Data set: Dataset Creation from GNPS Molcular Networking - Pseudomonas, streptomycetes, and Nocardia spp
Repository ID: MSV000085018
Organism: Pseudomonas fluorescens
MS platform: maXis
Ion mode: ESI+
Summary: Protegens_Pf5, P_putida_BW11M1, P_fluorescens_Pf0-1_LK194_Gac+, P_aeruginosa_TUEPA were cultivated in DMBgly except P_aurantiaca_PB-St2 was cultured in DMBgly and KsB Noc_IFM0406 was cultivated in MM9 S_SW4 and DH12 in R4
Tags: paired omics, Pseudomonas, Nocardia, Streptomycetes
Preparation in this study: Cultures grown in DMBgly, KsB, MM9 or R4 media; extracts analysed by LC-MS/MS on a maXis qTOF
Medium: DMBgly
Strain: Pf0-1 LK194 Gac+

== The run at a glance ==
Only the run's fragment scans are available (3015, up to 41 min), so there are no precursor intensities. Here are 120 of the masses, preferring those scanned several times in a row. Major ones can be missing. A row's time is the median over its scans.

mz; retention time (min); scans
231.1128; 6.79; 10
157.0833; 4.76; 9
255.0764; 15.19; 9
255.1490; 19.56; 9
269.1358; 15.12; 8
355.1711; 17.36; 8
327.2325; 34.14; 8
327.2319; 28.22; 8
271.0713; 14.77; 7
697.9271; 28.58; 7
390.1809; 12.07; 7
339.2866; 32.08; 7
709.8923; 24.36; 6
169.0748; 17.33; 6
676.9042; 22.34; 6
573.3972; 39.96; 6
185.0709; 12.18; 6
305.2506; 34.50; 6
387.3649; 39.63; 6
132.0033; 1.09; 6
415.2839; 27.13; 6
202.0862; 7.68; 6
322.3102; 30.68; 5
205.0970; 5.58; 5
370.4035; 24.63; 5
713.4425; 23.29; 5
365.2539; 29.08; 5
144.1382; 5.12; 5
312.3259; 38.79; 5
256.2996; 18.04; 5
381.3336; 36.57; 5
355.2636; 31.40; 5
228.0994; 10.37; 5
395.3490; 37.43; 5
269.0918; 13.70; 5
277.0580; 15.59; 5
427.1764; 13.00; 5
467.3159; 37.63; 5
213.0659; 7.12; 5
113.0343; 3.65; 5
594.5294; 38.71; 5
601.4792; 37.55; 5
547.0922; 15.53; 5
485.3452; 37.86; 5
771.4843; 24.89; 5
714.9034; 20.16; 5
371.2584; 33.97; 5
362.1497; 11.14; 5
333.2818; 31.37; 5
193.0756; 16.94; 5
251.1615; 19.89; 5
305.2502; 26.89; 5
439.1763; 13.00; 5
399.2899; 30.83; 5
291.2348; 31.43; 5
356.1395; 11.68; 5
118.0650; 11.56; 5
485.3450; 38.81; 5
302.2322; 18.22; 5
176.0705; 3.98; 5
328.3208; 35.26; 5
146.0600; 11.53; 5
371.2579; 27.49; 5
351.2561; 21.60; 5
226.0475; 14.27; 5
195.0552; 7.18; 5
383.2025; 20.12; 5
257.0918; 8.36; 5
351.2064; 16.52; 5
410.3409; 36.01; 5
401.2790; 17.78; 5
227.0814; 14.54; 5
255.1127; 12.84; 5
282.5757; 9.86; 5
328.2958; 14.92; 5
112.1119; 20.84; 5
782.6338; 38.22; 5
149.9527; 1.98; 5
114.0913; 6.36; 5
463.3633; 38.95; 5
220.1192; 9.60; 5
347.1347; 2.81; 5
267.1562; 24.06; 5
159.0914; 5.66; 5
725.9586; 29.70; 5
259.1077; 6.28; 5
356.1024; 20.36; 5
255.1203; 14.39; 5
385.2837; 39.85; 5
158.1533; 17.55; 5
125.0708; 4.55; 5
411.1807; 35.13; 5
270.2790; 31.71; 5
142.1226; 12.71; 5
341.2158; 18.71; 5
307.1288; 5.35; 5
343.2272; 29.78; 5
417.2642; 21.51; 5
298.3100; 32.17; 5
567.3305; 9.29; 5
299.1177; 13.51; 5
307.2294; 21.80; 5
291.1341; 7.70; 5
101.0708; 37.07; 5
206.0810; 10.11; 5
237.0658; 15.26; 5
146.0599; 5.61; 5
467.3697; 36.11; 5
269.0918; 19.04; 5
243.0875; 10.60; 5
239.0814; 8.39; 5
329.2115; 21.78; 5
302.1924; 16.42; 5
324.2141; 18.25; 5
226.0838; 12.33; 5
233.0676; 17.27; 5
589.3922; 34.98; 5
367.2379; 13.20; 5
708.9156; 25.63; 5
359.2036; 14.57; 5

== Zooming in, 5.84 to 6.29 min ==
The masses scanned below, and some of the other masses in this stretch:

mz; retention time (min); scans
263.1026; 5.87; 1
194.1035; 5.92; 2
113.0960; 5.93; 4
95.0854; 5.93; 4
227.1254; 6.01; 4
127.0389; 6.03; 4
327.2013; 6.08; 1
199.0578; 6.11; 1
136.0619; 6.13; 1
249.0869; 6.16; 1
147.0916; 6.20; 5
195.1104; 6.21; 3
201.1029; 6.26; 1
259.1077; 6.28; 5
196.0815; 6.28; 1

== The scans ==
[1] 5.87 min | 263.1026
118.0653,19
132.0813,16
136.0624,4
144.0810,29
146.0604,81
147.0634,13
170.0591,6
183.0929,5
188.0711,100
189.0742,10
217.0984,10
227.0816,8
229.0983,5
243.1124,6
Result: Ion C13H15N2O4+, likely [M+H]+ of C13H14N2O4; structure open. Estimated probability 0.97. Class: Indoles and derivatives.
Peaks:
- 118.0653 C8H8N+
- 132.0813 C9H10N+
- 144.0810 C10H10N+
- 146.0604 C9H8NO+
- 183.0929 C12H11N2+ (CH4O4 lost)
- 188.0711 C11H10NO2+ (C2H5NO2 lost)
- 217.0984 C12H13N2O2+ (CH2O2 lost)
- 227.0816 C13H11N2O2+ (2 H2O lost)

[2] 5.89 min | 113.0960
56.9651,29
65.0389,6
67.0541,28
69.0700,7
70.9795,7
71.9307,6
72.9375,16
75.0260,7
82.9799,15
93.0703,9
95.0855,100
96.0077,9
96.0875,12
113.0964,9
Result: Ion C7H13O+, likely [M+H]+ of C7H12O; structure open. Estimated probability 0.93.
Peaks:
- 65.0389 C5H5+
- 67.0541 C5H7+ (C2H6O lost)
- 69.0700 C5H9+ (C2H4O lost)
- 95.0855 C7H11+ (H2O lost)
- 113.0964 precursor

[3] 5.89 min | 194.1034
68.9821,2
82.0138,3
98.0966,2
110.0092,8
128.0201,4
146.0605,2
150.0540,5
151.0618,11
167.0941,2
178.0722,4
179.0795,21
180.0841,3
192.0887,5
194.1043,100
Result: Ion C8H12N5O+, likely [M+H]+ of C8H11N5O; structure open. This scan alone may not settle the call. Estimated probability 0.76.
Peaks:
- 98.0966 C6H12N+ (C2N4O lost)
- 150.0540 C6H6N4O+•
- 151.0618 C6H7N4O+ (C2H5N lost)
- 178.0722 C7H8N5O+ (CH4 lost)
- 179.0795 C7H9N5O+•
- 194.1043 precursor

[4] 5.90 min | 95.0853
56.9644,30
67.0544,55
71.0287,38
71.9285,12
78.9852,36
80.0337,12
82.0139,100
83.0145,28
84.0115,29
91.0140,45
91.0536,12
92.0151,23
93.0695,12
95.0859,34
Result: Ion formula C7H11+; adduct and structure open. This scan alone may not settle the call. Some main peaks are unassigned, so the spectrum may be mixed.

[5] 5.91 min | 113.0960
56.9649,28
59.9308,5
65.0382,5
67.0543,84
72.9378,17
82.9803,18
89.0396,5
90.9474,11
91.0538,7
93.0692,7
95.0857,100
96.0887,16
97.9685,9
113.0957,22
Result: Ion C7H13O+, likely [M+H]+ of C7H12O; structure open. Estimated probability 0.94.
Peaks:
- 65.0382 C5H5+
- 67.0543 C5H7+ (C2H6O lost)
- 95.0857 C7H11+ (H2O lost)
- 113.0957 precursor

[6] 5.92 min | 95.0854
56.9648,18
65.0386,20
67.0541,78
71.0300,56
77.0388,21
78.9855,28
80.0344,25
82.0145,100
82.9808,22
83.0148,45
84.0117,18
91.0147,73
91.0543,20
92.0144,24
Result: Ion formula C7H11+; adduct and structure open. This scan alone may not settle the call. Some main peaks are unassigned, so the spectrum may be mixed.

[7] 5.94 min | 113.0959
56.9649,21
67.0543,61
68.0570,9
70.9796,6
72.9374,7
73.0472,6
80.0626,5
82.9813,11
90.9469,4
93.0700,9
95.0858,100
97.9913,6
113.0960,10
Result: Ion C7H13O+, likely [M+H]+ of C7H12O; structure open. Estimated probability 0.95.
Peaks:
- 67.0543 C5H7+ (C2H6O lost)
- 95.0858 C7H11+ (H2O lost)
- 113.0960 precursor

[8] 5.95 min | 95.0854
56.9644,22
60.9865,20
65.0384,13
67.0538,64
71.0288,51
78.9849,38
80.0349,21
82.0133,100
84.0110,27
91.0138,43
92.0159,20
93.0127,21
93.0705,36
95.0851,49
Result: Ion formula C7H11+; adduct and structure open. This scan alone may not settle the call. Some main peaks are unassigned, so the spectrum may be mixed.

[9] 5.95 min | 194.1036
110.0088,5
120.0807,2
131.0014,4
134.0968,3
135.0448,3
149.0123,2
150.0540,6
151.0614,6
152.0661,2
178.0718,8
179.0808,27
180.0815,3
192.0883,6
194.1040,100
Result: Ion C8H12N5O+, likely [M+H]+ of C8H11N5O; structure open. Estimated probability 0.82.
Peaks:
- 150.0540 C6H6N4O+•
- 151.0614 C6H7N4O+ (C2H5N lost)
- 178.0718 C7H8N5O+ (CH4 lost)
- 179.0808 C7H9N5O+•
- 194.1040 precursor
Structure candidates, most likely first:
- 0.08 N-6-methyl mucronatine, CNc1nc(OC)n(C)c2ncnc1-2 as [M+H]+
- 0.03 2-amino-6-methoxy-7,9-dimethylpurin-7-ium, COc1nc(N)nc2c1[n+](C)cn2C as [M]+
- 0.03 1,3,7-trimethylisoguanine, Cn1c(=N)c2c(ncn2C)n(C)c1=O as [M+H]+
- 0.86 other

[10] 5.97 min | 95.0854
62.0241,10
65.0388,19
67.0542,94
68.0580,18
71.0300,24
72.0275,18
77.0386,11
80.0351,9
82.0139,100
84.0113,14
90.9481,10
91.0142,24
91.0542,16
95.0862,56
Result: Ion formula C7H11+; adduct and structure open. This scan alone may not settle the call. Some main peaks are unassigned, so the spectrum may be mixed.

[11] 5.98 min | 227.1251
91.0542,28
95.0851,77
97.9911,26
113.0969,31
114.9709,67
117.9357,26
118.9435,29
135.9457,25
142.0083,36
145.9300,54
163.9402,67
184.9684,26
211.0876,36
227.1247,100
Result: Best ion formula, uncertain: C10H20NaO4+. The call may need more than this one scan. Some main peaks are unassigned, so the spectrum may be mixed.

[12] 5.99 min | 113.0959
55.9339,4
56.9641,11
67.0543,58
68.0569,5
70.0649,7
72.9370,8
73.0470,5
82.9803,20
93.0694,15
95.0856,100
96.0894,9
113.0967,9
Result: Ion C7H13O+, likely [M+H]+ of C7H12O; structure open. Estimated probability 0.95.
Peaks:
- 67.0543 C5H7+ (C2H6O lost)
- 95.0856 C7H11+ (H2O lost)

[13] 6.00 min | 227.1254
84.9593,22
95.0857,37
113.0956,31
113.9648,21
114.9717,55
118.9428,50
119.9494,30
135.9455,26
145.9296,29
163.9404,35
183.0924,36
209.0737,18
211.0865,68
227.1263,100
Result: No formula scored well. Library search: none.

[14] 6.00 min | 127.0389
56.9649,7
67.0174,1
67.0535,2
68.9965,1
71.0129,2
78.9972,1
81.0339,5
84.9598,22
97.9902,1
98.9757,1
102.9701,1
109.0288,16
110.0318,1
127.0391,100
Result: Ion formula C6H7O3+; adduct and structure open.

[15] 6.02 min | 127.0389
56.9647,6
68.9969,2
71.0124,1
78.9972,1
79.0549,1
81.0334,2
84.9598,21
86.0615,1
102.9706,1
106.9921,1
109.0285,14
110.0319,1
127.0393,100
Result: Best ion formula, uncertain: C6H7O3+.

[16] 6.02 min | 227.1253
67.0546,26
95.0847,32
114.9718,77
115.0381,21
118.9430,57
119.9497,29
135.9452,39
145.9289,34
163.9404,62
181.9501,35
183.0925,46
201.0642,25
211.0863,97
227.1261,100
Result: Precursor loses C5H8O4 to 95.0847. No formula scored well. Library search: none.

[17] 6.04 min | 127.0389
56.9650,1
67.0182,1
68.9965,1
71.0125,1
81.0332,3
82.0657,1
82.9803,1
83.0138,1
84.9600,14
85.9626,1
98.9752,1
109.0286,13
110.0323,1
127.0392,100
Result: Ion formula C6H7O3+; adduct and structure open. Estimated probability 1.00.
Peaks:
- 67.0182 C4H3O+ (C2H4O2 lost)
- 68.9965 C3HO2+ (C3H6O lost)
- 71.0125 C3H3O2+ (C3H4O lost)
- 81.0332 C5H5O+ (CH2O2 lost)
- 83.0138 C4H3O2+ (C2H4O lost)
- 109.0286 C6H5O2+ (H2O lost)
- 127.0392 precursor

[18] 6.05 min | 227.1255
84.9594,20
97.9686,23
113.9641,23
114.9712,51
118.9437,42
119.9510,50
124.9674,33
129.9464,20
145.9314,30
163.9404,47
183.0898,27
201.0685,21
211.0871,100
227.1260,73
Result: No formula scored well. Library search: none.

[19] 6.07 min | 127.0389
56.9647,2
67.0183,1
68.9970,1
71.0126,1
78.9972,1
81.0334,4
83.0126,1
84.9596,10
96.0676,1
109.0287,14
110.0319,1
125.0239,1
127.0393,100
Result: Ion formula C6H7O3+; adduct and structure open. Estimated probability 1.00.
Peaks:
- 67.0183 C4H3O+ (C2H4O2 lost)
- 68.9970 C3HO2+ (C3H6O lost)
- 71.0126 C3H3O2+ (C3H4O lost)
- 81.0334 C5H5O+ (CH2O2 lost)
- 83.0126 C4H3O2+ (C2H4O lost)
- 109.0287 C6H5O2+ (H2O lost)
- 127.0393 precursor

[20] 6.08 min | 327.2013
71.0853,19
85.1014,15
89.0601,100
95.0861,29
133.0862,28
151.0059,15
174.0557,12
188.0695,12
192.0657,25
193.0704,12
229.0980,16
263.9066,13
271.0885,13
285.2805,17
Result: Tentatively heptaethylene glycol, OCCOCCOCCOCCOCCOCCOCCO (C14H30O8, [M+H]+). Some main peaks are unassigned, so the spectrum may be mixed.

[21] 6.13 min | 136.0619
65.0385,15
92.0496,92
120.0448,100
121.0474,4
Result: Best ion formula, uncertain: C5H6N5+. Some main peaks are unassigned, so the spectrum may be mixed.

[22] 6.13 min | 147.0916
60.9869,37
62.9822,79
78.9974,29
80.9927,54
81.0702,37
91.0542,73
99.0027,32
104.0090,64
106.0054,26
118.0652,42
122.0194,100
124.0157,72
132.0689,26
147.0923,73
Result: Ion formula C9H11N2+; adduct and structure open. This scan alone may not settle the call. Some main peaks are unassigned, so the spectrum may be mixed.

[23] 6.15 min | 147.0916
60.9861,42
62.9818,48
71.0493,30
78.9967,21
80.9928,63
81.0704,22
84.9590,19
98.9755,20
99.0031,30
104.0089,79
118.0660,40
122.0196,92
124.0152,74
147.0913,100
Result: Ion formula C9H11N2+; adduct and structure open. This scan alone may not settle the call. Some main peaks are unassigned, so the spectrum may be mixed.

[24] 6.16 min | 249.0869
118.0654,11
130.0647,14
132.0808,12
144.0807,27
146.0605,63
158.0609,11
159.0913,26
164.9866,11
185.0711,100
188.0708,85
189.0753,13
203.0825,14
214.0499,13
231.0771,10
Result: Tentatively 2-(carboxyamino)-3-(1H-indol-3-yl)propanoic acid, O=C(O)NC(Cc1c[nH]c2ccccc12)C(=O)O (C12H12N2O4, [M+H]+). Estimated probability 0.63. Class: Carboxylic acids and derivatives.
Peaks:
- 118.0654 C8H8N+
- 130.0647 C9H8N+
- 132.0808 C9H10N+
- 144.0807 C10H10N+
- 146.0605 C9H8NO+
- 158.0609 C10H8NO+ (C2H5NO3 lost)
- 159.0913 C10H11N2+ (C2H2O4 lost)
- 185.0711 C11H9N2O+ (CH2O2 + H2O lost)
- 188.0708 C11H10NO2+ (CH3NO2 lost)
- 203.0825 C11H11N2O2+ (CH2O2 lost)
- 214.0499 C12H8NO3+ (H2O + NH3 lost)
- 231.0771 C12H11N2O3+ (H2O lost)
Structure candidates for C12H12N2O4 [M+H]+, most likely first:
- 0.63 2-(carboxyamino)-3-(1H-indol-3-yl)propanoic acid, O=C(O)NC(Cc1c[nH]c2ccccc12)C(=O)O
- 0.37 other

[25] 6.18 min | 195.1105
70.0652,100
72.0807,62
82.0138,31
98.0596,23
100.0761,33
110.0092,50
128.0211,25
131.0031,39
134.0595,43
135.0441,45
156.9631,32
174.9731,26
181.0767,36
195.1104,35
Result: Low-mass fragments fit 100.0761 C5H10NO+, 72.0807 C4H10N+, 70.0652 C4H8N+. No formula scored well. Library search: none.

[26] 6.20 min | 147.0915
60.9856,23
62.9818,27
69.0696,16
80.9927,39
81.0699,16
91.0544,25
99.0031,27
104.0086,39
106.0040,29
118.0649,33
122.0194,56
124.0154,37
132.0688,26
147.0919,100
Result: Ion formula C9H11N2+; adduct and structure open. This scan alone may not settle the call. Some main peaks are unassigned, so the spectrum may be mixed.

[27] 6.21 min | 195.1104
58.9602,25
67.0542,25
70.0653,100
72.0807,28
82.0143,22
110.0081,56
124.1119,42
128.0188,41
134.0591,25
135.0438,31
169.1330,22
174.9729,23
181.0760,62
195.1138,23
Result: Low-mass fragments fit 124.1119 C8H14N+, 72.0807 C4H10N+, 70.0653 C4H8N+, 67.0542 C5H7+. No formula scored well. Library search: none.

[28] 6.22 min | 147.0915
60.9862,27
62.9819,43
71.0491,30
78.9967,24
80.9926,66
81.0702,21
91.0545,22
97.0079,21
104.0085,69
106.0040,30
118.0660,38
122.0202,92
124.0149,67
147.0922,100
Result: Ion formula C9H11N2+; adduct and structure open. This scan alone may not settle the call. Some main peaks are unassigned, so the spectrum may be mixed.

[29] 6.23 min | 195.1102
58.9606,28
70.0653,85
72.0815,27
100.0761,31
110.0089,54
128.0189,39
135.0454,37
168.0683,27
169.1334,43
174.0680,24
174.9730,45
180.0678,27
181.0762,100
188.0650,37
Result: Low-mass fragments fit 100.0761 C5H10NO+, 72.0815 C4H10N+, 70.0653 C4H8N+. No formula scored well. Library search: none.

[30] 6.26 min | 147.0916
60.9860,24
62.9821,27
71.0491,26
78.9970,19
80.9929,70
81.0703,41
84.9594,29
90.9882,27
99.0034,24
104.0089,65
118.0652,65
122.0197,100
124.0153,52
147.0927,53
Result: Ion formula C9H11N2+; adduct and structure open. This scan alone may not settle the call. Some main peaks are unassigned, so the spectrum may be mixed.

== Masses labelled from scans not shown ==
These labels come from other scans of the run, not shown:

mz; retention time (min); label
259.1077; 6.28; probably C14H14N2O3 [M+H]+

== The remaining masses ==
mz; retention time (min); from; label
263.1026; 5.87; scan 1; probably C13H14N2O4 [M+H]+
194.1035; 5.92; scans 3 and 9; probably C8H11N5O [M+H]+
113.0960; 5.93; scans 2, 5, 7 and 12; probably C7H12O [M+H]+
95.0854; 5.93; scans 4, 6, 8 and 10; probably C7H11+ (the spectrum may be mixed)
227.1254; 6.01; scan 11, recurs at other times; tentatively C10H20NaO4+ (the spectrum may be mixed) (perhaps background, or a peak's tail)
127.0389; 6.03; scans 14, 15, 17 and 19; probably C6H7O3+
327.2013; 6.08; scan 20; tentatively heptaethylene glycol, C14H30O8 [M+H]+ (the spectrum may be mixed), usually a lab contaminant
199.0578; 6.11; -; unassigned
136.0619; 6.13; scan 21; tentatively C5H6N5+ (the spectrum may be mixed)
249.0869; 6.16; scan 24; tentatively 2-(carboxyamino)-3-(1H-indol-3-yl)propanoic acid, C12H12N2O4 [M+H]+
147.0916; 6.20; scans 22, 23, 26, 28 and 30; probably C9H11N2+ (the spectrum may be mixed)
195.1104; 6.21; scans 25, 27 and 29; unassigned
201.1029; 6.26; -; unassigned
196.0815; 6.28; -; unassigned